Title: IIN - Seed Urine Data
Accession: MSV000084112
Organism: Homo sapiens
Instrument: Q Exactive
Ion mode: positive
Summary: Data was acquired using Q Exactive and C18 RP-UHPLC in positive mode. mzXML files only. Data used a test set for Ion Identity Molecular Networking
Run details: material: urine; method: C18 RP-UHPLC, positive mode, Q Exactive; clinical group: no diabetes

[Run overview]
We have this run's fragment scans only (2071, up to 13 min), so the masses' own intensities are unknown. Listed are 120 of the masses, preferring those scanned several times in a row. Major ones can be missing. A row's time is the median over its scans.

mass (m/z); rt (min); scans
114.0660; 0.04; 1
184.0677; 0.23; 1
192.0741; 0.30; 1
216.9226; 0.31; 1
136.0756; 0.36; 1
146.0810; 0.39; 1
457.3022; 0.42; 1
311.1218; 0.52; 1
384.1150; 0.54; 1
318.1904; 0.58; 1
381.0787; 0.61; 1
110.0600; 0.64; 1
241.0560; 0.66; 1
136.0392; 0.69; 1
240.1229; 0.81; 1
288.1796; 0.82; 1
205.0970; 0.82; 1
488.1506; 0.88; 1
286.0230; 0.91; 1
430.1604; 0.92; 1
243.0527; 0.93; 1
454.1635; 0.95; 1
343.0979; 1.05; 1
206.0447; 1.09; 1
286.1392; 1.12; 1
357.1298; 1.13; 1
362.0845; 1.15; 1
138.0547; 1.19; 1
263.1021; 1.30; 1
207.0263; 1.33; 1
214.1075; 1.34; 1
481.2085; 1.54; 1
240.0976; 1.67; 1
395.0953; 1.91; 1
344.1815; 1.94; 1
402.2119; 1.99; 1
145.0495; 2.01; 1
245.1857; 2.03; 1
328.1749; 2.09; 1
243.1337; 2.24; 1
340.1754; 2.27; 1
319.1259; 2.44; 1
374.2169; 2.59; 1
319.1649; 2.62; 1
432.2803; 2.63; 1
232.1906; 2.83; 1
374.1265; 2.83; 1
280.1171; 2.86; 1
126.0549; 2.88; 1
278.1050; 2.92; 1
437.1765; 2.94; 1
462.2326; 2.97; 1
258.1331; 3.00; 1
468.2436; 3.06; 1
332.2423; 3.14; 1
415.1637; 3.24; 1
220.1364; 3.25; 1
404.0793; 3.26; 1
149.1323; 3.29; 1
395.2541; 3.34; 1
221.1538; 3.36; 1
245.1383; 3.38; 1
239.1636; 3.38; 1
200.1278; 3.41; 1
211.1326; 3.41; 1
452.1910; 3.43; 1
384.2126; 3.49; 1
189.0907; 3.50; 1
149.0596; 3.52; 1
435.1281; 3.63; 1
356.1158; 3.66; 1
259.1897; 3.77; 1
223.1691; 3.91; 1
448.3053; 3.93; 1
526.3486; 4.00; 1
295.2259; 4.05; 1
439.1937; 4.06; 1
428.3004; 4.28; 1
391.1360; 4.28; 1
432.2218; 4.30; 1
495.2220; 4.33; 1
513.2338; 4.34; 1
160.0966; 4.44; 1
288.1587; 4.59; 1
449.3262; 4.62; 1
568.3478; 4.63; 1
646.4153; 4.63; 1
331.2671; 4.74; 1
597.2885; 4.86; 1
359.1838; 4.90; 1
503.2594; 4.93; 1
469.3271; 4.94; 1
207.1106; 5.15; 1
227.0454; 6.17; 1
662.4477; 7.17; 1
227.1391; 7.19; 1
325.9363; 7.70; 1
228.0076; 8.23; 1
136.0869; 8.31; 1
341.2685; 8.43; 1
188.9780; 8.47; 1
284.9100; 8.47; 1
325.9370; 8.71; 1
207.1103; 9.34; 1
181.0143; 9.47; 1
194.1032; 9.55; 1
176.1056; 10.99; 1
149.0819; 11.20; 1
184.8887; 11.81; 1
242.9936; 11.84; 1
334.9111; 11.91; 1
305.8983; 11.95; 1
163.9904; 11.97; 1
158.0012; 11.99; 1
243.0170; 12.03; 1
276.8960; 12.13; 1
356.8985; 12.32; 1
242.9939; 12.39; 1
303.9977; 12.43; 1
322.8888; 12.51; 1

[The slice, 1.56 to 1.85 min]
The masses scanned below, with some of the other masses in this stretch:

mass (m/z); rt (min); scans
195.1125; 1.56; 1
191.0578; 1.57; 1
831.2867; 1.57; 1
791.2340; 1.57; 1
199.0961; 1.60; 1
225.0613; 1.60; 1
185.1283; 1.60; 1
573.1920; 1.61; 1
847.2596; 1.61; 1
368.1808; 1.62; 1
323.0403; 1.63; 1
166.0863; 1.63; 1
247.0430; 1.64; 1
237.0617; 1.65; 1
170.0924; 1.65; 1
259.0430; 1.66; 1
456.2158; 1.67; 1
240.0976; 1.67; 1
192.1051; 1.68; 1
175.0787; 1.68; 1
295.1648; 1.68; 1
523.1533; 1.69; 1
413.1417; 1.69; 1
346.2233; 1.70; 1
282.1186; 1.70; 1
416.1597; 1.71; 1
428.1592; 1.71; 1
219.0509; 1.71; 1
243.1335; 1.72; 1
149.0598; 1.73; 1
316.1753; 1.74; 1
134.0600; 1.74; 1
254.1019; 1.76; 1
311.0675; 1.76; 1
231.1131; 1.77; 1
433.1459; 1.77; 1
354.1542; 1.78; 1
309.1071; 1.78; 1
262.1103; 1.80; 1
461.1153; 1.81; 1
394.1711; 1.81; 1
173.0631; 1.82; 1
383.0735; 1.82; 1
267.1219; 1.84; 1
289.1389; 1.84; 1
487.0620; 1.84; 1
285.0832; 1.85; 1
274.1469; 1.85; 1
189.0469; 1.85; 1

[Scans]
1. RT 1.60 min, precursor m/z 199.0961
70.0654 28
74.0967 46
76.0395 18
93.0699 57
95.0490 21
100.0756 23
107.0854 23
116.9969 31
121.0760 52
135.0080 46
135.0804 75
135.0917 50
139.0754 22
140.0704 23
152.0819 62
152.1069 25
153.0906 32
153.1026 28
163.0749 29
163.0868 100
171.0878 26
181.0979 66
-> Neutral losses: 2 H2O to 163.0749, CH2O2 to 153.0906, C2H4O2 to 139.0754, CH2O2 + H2O to 135.0804. By mass alone: 153.1026 C8H13N2O+, 152.0819 C7H10N3O+, 140.0704 C7H10NO2+, 135.0917 C8H11N2+, 135.0804 C9H11O+, 121.0760 C7H9N2+, 107.0854 C8H11+, 95.0490 C6H7O+, 93.0699 C7H9+, 76.0395 C2H6NO2+, 70.0654 C4H8N+. Commonly read as 70.0654 (proline immonium), though other structures fit.

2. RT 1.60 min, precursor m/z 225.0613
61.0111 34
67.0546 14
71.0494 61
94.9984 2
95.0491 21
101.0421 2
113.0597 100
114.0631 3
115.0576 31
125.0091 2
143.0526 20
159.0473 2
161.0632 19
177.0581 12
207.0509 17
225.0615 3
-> C8H17O3S2+; most likely C8H16O3S2 as [M+H]+. No structure assigned. Estimated probability 0.76.
Annotated peaks:
- 61.0111 C2H5S+
- 67.0546 C5H7+
- 71.0494 C4H7O+
- 95.0491 C6H7O+
- 113.0597 C6H9O2+
- 115.0576 C6H11S+
- 143.0526 C7H11OS+
- 161.0632 C7H13O2S+ (loss of CH4OS)
- 177.0581 C7H13O3S+ (loss of CH4S)
- 207.0509 C8H15O2S2+ (loss of H2O)
- 225.0615 C8H17O3S2+ precursor

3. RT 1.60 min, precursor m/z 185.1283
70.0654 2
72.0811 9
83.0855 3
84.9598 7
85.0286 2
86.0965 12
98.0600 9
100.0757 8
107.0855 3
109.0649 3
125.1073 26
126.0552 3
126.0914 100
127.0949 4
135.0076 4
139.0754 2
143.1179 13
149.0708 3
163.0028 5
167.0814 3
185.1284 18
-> Ion formula C9H17N2O2+; adduct and structure open. Estimated probability 1.00.
Annotated peaks:
- 72.0811 C4H10N+
- 86.0965 C5H12N+ (loss of C4H5NO2)
- 98.0600 C5H8NO+ (loss of C4H9NO)
- 100.0757 C5H10NO+ (loss of C4H7NO)
- 125.1073 C7H13N2+ (loss of C2H4O2)
- 126.0914 C7H12NO+ (loss of C2H5NO)
- 143.1179 C7H15N2O+ (loss of C2H2O)
- 185.1284 C9H17N2O2+ precursor

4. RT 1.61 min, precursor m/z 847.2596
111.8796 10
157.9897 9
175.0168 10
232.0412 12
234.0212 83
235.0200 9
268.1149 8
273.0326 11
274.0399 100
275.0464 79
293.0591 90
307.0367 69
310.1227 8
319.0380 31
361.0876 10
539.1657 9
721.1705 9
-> [2M+Na]+ of C15H20N6O8; best candidate, uncertain: N6-Threonylcarbamoyladenosine, CC(O)C(NC(=O)Nc1ncnc2c1ncn2C1OC(CO)C(O)C1O)C(=O)O. Another ion of the same compound would help confirm this. Estimated probability 0.61.
Annotated peaks:
- 232.0412 C3H10N3O9+

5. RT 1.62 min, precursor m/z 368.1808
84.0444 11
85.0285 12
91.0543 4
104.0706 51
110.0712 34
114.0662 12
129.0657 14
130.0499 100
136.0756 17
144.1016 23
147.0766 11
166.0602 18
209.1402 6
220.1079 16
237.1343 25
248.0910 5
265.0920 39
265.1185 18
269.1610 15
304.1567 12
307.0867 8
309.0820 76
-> Best ion formula, uncertain: C17H26N3O6+. Estimated probability 0.61.
Annotated peaks:
- 84.0444 C4H6NO+
- 85.0285 C4H5O2+
- 91.0543 C7H7+
- 104.0706 C4H10NO2+
- 110.0712 C5H8N3+
- 114.0662 C4H8N3O+
- 129.0657 C5H9N2O2+
- 130.0499 C5H8NO3+
- 136.0756 C8H10NO+
- 144.1016 C7H14NO2+
- 147.0766 C5H11N2O3+
- 166.0602 C7H8N3O2+
- 220.1079 C11H14N3O2+
- 248.0910 C13H14NO4+
- 265.1185 C13H17N2O4+
- 269.1610 C14H23NO4+•

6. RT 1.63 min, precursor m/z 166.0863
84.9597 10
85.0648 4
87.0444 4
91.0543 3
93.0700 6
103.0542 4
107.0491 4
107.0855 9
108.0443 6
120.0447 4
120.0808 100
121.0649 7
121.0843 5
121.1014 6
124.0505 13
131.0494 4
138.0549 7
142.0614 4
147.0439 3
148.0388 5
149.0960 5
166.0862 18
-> C9H12NO2+; most likely C9H11NO2 as [M+H]+. No structure assigned. Estimated probability 0.91.
Possible structures for C9H11NO2 [M+H]+ (probability):
- Phenylalanine, NC(Cc1ccccc1)C(=O)O, p=0.21
- not listed, p=0.79
Annotated peaks:
- 87.0444 C4H7O2+ (loss of C5H5N)
- 93.0700 C7H9+ (loss of C2H3NO2)
- 107.0855 C8H11+ (loss of CHNO2)
- 108.0443 C6H6NO+ (loss of C3H6O)
- 120.0808 C8H10N+ (loss of CH2O2)
- 121.0649 C8H9O+ (loss of CH3NO)
- 138.0549 C7H8NO2+ (loss of C2H4)
- 166.0862 C9H12NO2+ precursor

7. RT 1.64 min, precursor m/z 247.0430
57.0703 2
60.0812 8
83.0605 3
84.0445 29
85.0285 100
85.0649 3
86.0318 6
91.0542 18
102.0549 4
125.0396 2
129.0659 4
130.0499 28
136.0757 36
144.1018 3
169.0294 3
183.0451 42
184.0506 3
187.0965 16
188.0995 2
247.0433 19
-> Elutes with scan 2, and together they fit one molecule, C8H16O3S2, as [M+H]+ there and [M+Na]+ here. The ion is then C8H16NaO3S2+.
Annotated peaks:
- 85.0285 C4H5O2+
- 91.0542 C7H7+
- 183.0451 C7H12NaO2S+ (loss of CH4OS)
- 247.0433 C8H16NaO3S2+ precursor

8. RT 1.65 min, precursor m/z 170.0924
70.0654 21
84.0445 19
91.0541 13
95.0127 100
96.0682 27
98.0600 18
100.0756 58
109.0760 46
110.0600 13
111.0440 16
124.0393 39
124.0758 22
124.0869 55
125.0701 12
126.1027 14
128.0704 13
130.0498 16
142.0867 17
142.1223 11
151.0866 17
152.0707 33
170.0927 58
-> C7H12N3O2+; most likely C7H11N3O2 as [M+H]+. No structure assigned. Estimated probability 0.95.
Possible structures (probability):
- 3-methylhistidine, C[n+]1c[nH]cc1CC(N)C(=O)O as [M+H]+, p=0.07
- 1-Methyl-L-histidine, Cn1cnc(CC(N)C(=O)O)c1 as [M+H]+, p=0.06
- not listed, p=0.87
Annotated peaks:
- 70.0654 C4H8N+
- 84.0445 C4H6NO+ (loss of C3H6N2O)
- 95.0127 C5H3O2+ (loss of C2H9N3)
- 98.0600 C5H8NO+ (loss of C2H4N2O)
- 100.0756 C5H10NO+ (loss of C2H2N2O)
- 109.0760 C6H9N2+ (loss of CH3NO2)
- 110.0600 C6H8NO+ (loss of CH4N2O)
- 111.0440 C6H7O2+ (loss of CH5N3)
- 124.0393 C6H6NO2+ (loss of CH6N2)
- 124.0869 C6H10N3+ (loss of CH2O2)
- 125.0701 C6H9N2O+ (loss of CH3NO)
- 126.1027 C6H12N3+ (loss of CO2)
- 128.0704 C6H10NO2+ (loss of CH2N2)
- 170.0927 C7H12N3O2+ precursor

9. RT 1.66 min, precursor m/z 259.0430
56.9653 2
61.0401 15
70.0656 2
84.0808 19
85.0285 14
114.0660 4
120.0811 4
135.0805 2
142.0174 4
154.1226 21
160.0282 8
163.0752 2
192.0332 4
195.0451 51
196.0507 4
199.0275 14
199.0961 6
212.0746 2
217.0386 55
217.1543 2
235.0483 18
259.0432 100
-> By mass alone: 85.0285 C4H5O2+.

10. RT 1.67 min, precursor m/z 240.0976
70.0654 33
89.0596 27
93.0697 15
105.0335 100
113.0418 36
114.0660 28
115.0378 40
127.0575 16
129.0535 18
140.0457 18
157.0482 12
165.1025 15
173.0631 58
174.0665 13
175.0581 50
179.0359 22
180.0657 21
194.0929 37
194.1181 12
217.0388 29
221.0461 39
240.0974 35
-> Best ion formula, uncertain: C10H14N3O4+. Estimated probability 0.61.
Annotated peaks:
- 70.0654 C4H8N+
- 89.0596 C4H9O2+
- 93.0697 C7H9+
- 105.0335 C7H5O+
- 114.0660 C4H8N3O+
- 140.0457 C5H6N3O2+
- 157.0482 C5H7N3O3+•
- 165.1025 C9H13N2O+ (loss of CHNO3)
- 180.0657 C9H10NO3+ (loss of CH4N2O)
- 194.0929 C9H12N3O2+ (loss of CH2O2)
- 240.0974 C10H14N3O4+ precursor

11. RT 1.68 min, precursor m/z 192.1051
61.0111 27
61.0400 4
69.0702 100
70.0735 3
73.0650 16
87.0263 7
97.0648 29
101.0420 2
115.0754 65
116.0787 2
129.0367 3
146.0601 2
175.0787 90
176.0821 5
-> Ion formula C8H18NO2S+; adduct and structure open. Estimated probability 1.00.
Annotated peaks:
- 61.0111 C2H5S+
- 69.0702 C5H9+
- 73.0650 C4H9O+
- 87.0263 C4H7S+
- 97.0648 C6H9O+
- 115.0754 C6H11O2+ (loss of C2H7NS)
- 175.0787 C8H15O2S+ (loss of NH3)

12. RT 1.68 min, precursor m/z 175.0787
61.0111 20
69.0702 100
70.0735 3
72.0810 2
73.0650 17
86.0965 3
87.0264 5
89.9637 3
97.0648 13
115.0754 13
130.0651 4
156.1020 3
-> Ion formula C8H15O2S+; adduct and structure open. Estimated probability 0.94.
Annotated peaks:
- 61.0111 C2H5S+
- 69.0702 C5H9+
- 73.0650 C4H9O+
- 87.0264 C4H7S+ (loss of C4H8O2)
- 97.0648 C6H9O+ (loss of C2H6OS)
- 115.0754 C6H11O2+ (loss of C2H4S)

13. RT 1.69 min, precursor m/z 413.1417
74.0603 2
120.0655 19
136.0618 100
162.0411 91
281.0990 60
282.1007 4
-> C15H20N6O8, seen as [M+H]+. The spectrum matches N6-Threonylcarbamoyladenosine, CC(O)C(NC(=O)Nc1ncnc2c1ncn2C1OC(CO)C(O)C1O)C(=O)O (MSI level 2). Regioisomers cannot be ruled out by MS2.
Annotated peaks:
- 74.0603 C3H8NO+
- 120.0655 C4H10NO3+ (*NC(C(=O)O)C(C)O)
- 136.0618 C5H6N5+ protonated adenine
- 162.0411 C6H4N5O+
- 281.0990 C10H13N6O4+ (*n1cnc2c(NC(=O)NC(C(=O)O)C(C)O)ncnc21)

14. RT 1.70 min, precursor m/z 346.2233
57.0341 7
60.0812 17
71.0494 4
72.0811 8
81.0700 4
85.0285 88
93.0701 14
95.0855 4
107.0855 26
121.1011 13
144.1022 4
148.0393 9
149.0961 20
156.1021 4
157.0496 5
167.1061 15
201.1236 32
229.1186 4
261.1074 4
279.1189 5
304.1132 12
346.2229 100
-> Lipid: CAR 10:1;O2 (C17H31NO6, [M+H]+). Only the carbons, unsaturation and extra oxygens of the chain are known.
Annotated peaks:
- 57.0341 C3H5O+
- 60.0812 C3H10N+
- 71.0494 C4H7O+
- 72.0811 C4H10N+
- 81.0700 C6H9+
- 85.0285 C4H5O2+
- 93.0701 C7H9+
- 95.0855 C7H11+
- 107.0855 C8H11+
- 121.1011 C9H13+
- 144.1022 C7H14NO2+
- 148.0393 C8H6NO2+
- 149.0961 C10H13O+
- 156.1021 C8H14NO2+
- 157.0496 C7H9O4+
- 167.1061 C10H15O2+
- 346.2229 C17H32NO6+ precursor

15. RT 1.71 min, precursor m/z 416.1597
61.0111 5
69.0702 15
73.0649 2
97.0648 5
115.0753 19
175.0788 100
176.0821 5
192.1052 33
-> By mass alone: 115.0753 C6H11O2+, 97.0648 C6H9O+, 69.0702 C5H9+.

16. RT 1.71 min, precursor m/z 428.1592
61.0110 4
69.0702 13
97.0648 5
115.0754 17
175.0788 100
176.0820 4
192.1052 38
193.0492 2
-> By mass alone: 115.0754 C6H11O2+, 69.0702 C5H9+.

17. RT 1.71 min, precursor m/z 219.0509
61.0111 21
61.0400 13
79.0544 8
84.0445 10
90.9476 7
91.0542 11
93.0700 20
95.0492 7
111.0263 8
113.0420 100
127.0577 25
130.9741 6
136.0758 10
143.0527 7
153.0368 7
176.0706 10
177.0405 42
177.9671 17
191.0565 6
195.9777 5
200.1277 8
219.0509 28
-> Ranked ion formulas (unconfirmed): C9H15O2S2+ 0.18. Neutral losses: C2H2O to 177.0405. By mass alone: 84.0445 C4H6NO+.

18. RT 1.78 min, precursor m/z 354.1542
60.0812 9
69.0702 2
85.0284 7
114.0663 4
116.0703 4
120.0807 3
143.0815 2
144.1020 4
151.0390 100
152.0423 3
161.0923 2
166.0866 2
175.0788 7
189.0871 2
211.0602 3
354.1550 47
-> Ion formula C17H24NO7+; adduct and structure open. Estimated probability 0.98.
Annotated peaks:
- 60.0812 C3H10N+
- 85.0284 C4H5O2+
- 144.1020 C7H14NO2+
- 151.0390 C8H7O3+
- 354.1550 C17H24NO7+ precursor

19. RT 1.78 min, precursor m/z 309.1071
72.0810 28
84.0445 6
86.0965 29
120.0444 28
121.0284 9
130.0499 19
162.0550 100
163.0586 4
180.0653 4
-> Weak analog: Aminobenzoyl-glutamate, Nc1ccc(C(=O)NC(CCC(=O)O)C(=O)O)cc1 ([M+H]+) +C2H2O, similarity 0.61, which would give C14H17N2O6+. Ranked ion formulas (unconfirmed): C14H17N2O6+ 0.63. If right, neutral C14H16N2O6, [M+H]+. If C14H17N2O6+: assigned ions: 162.0550 C9H8NO2+, 130.0499 C5H8NO3+, 121.0284 C7H5O2+, 120.0444 C7H6NO+, 86.0965 C5H12N+, 84.0445 C4H6NO+, 72.0810 C4H10N+.

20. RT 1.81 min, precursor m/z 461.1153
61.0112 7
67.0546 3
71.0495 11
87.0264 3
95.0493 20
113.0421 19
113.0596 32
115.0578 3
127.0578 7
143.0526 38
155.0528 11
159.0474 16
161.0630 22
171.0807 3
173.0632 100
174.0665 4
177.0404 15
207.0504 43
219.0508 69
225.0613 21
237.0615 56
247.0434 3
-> Ranked ion formulas (unconfirmed): C17H25N4O7S2+ 0.10. By mass alone: 113.0596 C6H9O2+, 95.0493 C6H7O+, 71.0495 C4H7O+.

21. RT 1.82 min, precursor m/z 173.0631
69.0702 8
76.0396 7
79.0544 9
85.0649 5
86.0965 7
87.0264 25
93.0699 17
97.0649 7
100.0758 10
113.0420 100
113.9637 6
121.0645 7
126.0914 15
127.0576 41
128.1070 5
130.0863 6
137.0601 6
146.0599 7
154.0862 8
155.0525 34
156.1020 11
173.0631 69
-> C8H13O2S+; most likely C8H12O2S as [M+H]+. No structure assigned. Estimated probability 0.76.
Annotated peaks:
- 69.0702 C5H9+
- 79.0544 C6H7+ (loss of C2H6O2S)
- 85.0649 C5H9O+ (loss of C3H4OS)
- 87.0264 C4H7S+ (loss of C4H6O2)
- 93.0699 C7H9+ (loss of CH4O2S)
- 97.0649 C6H9O+ (loss of C2H4OS)
- 113.0420 C6H9S+ (loss of C2H4O2)
- 121.0645 C8H9O+
- 127.0576 C7H11S+ (loss of CH2O2)
- 137.0601 C8H9O2+
- 155.0525 C8H11OS+ (loss of H2O)
- 173.0631 C8H13O2S+ precursor

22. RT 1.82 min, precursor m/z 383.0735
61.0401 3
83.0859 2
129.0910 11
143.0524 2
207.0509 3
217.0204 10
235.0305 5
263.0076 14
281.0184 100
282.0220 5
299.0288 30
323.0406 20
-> Ranked ion formulas (unconfirmed): C16H19N2O5S2+ 0.26. By mass alone: 129.0910 C7H13O2+.

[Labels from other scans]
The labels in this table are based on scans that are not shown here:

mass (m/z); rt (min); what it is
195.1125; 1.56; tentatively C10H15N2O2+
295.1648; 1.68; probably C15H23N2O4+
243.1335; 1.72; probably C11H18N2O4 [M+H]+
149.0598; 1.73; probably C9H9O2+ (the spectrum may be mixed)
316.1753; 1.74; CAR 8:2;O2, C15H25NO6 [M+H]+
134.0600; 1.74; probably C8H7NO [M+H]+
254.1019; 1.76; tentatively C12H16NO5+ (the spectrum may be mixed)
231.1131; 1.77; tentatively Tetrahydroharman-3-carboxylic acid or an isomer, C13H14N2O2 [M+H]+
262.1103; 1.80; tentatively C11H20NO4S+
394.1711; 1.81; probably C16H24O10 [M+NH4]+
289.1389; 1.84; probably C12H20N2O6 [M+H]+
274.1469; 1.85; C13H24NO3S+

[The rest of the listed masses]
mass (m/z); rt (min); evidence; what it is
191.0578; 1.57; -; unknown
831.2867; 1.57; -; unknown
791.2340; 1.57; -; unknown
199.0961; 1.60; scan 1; unknown
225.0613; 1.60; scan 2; probably C8H16O3S2 [M+H]+
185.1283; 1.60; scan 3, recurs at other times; C9H17N2O2+ (perhaps background, or a peak's tail)
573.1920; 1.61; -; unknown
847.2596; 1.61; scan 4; tentatively N6-Threonylcarbamoyladenosine, C15H20N6O8 [2M+Na]+
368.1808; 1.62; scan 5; tentatively C17H26N3O6+
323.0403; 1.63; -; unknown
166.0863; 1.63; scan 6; probably C9H11NO2 [M+H]+
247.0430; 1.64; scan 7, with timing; probably [M+Na]+ of the molecule that gives 225.0613 (C8H16O3S2)
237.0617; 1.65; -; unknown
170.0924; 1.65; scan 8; probably C7H11N3O2 [M+H]+
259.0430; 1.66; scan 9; unknown
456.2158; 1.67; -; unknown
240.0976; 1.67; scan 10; tentatively C10H14N3O4+
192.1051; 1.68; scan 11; C8H18NO2S+
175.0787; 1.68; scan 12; C8H15O2S+
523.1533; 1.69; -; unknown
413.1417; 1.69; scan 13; putatively N6-Threonylcarbamoyladenosine, C15H20N6O8 [M+H]+
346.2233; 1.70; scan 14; CAR 10:1;O2, C17H31NO6 [M+H]+
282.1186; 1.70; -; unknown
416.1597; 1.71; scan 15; unknown
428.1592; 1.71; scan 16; unknown
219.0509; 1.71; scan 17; unknown
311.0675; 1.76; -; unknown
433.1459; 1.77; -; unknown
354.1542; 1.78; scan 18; C17H24NO7+
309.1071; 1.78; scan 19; unknown
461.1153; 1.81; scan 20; unknown
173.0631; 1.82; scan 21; probably C8H12O2S [M+H]+
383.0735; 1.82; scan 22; unknown
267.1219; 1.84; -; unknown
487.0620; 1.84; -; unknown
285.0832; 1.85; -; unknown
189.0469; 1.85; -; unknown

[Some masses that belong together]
- At 1.60 min, 2 masses probably come from one molecule, C8H16O3S2: 225.0613 [M+H]+ and 247.0430 [M+Na]+.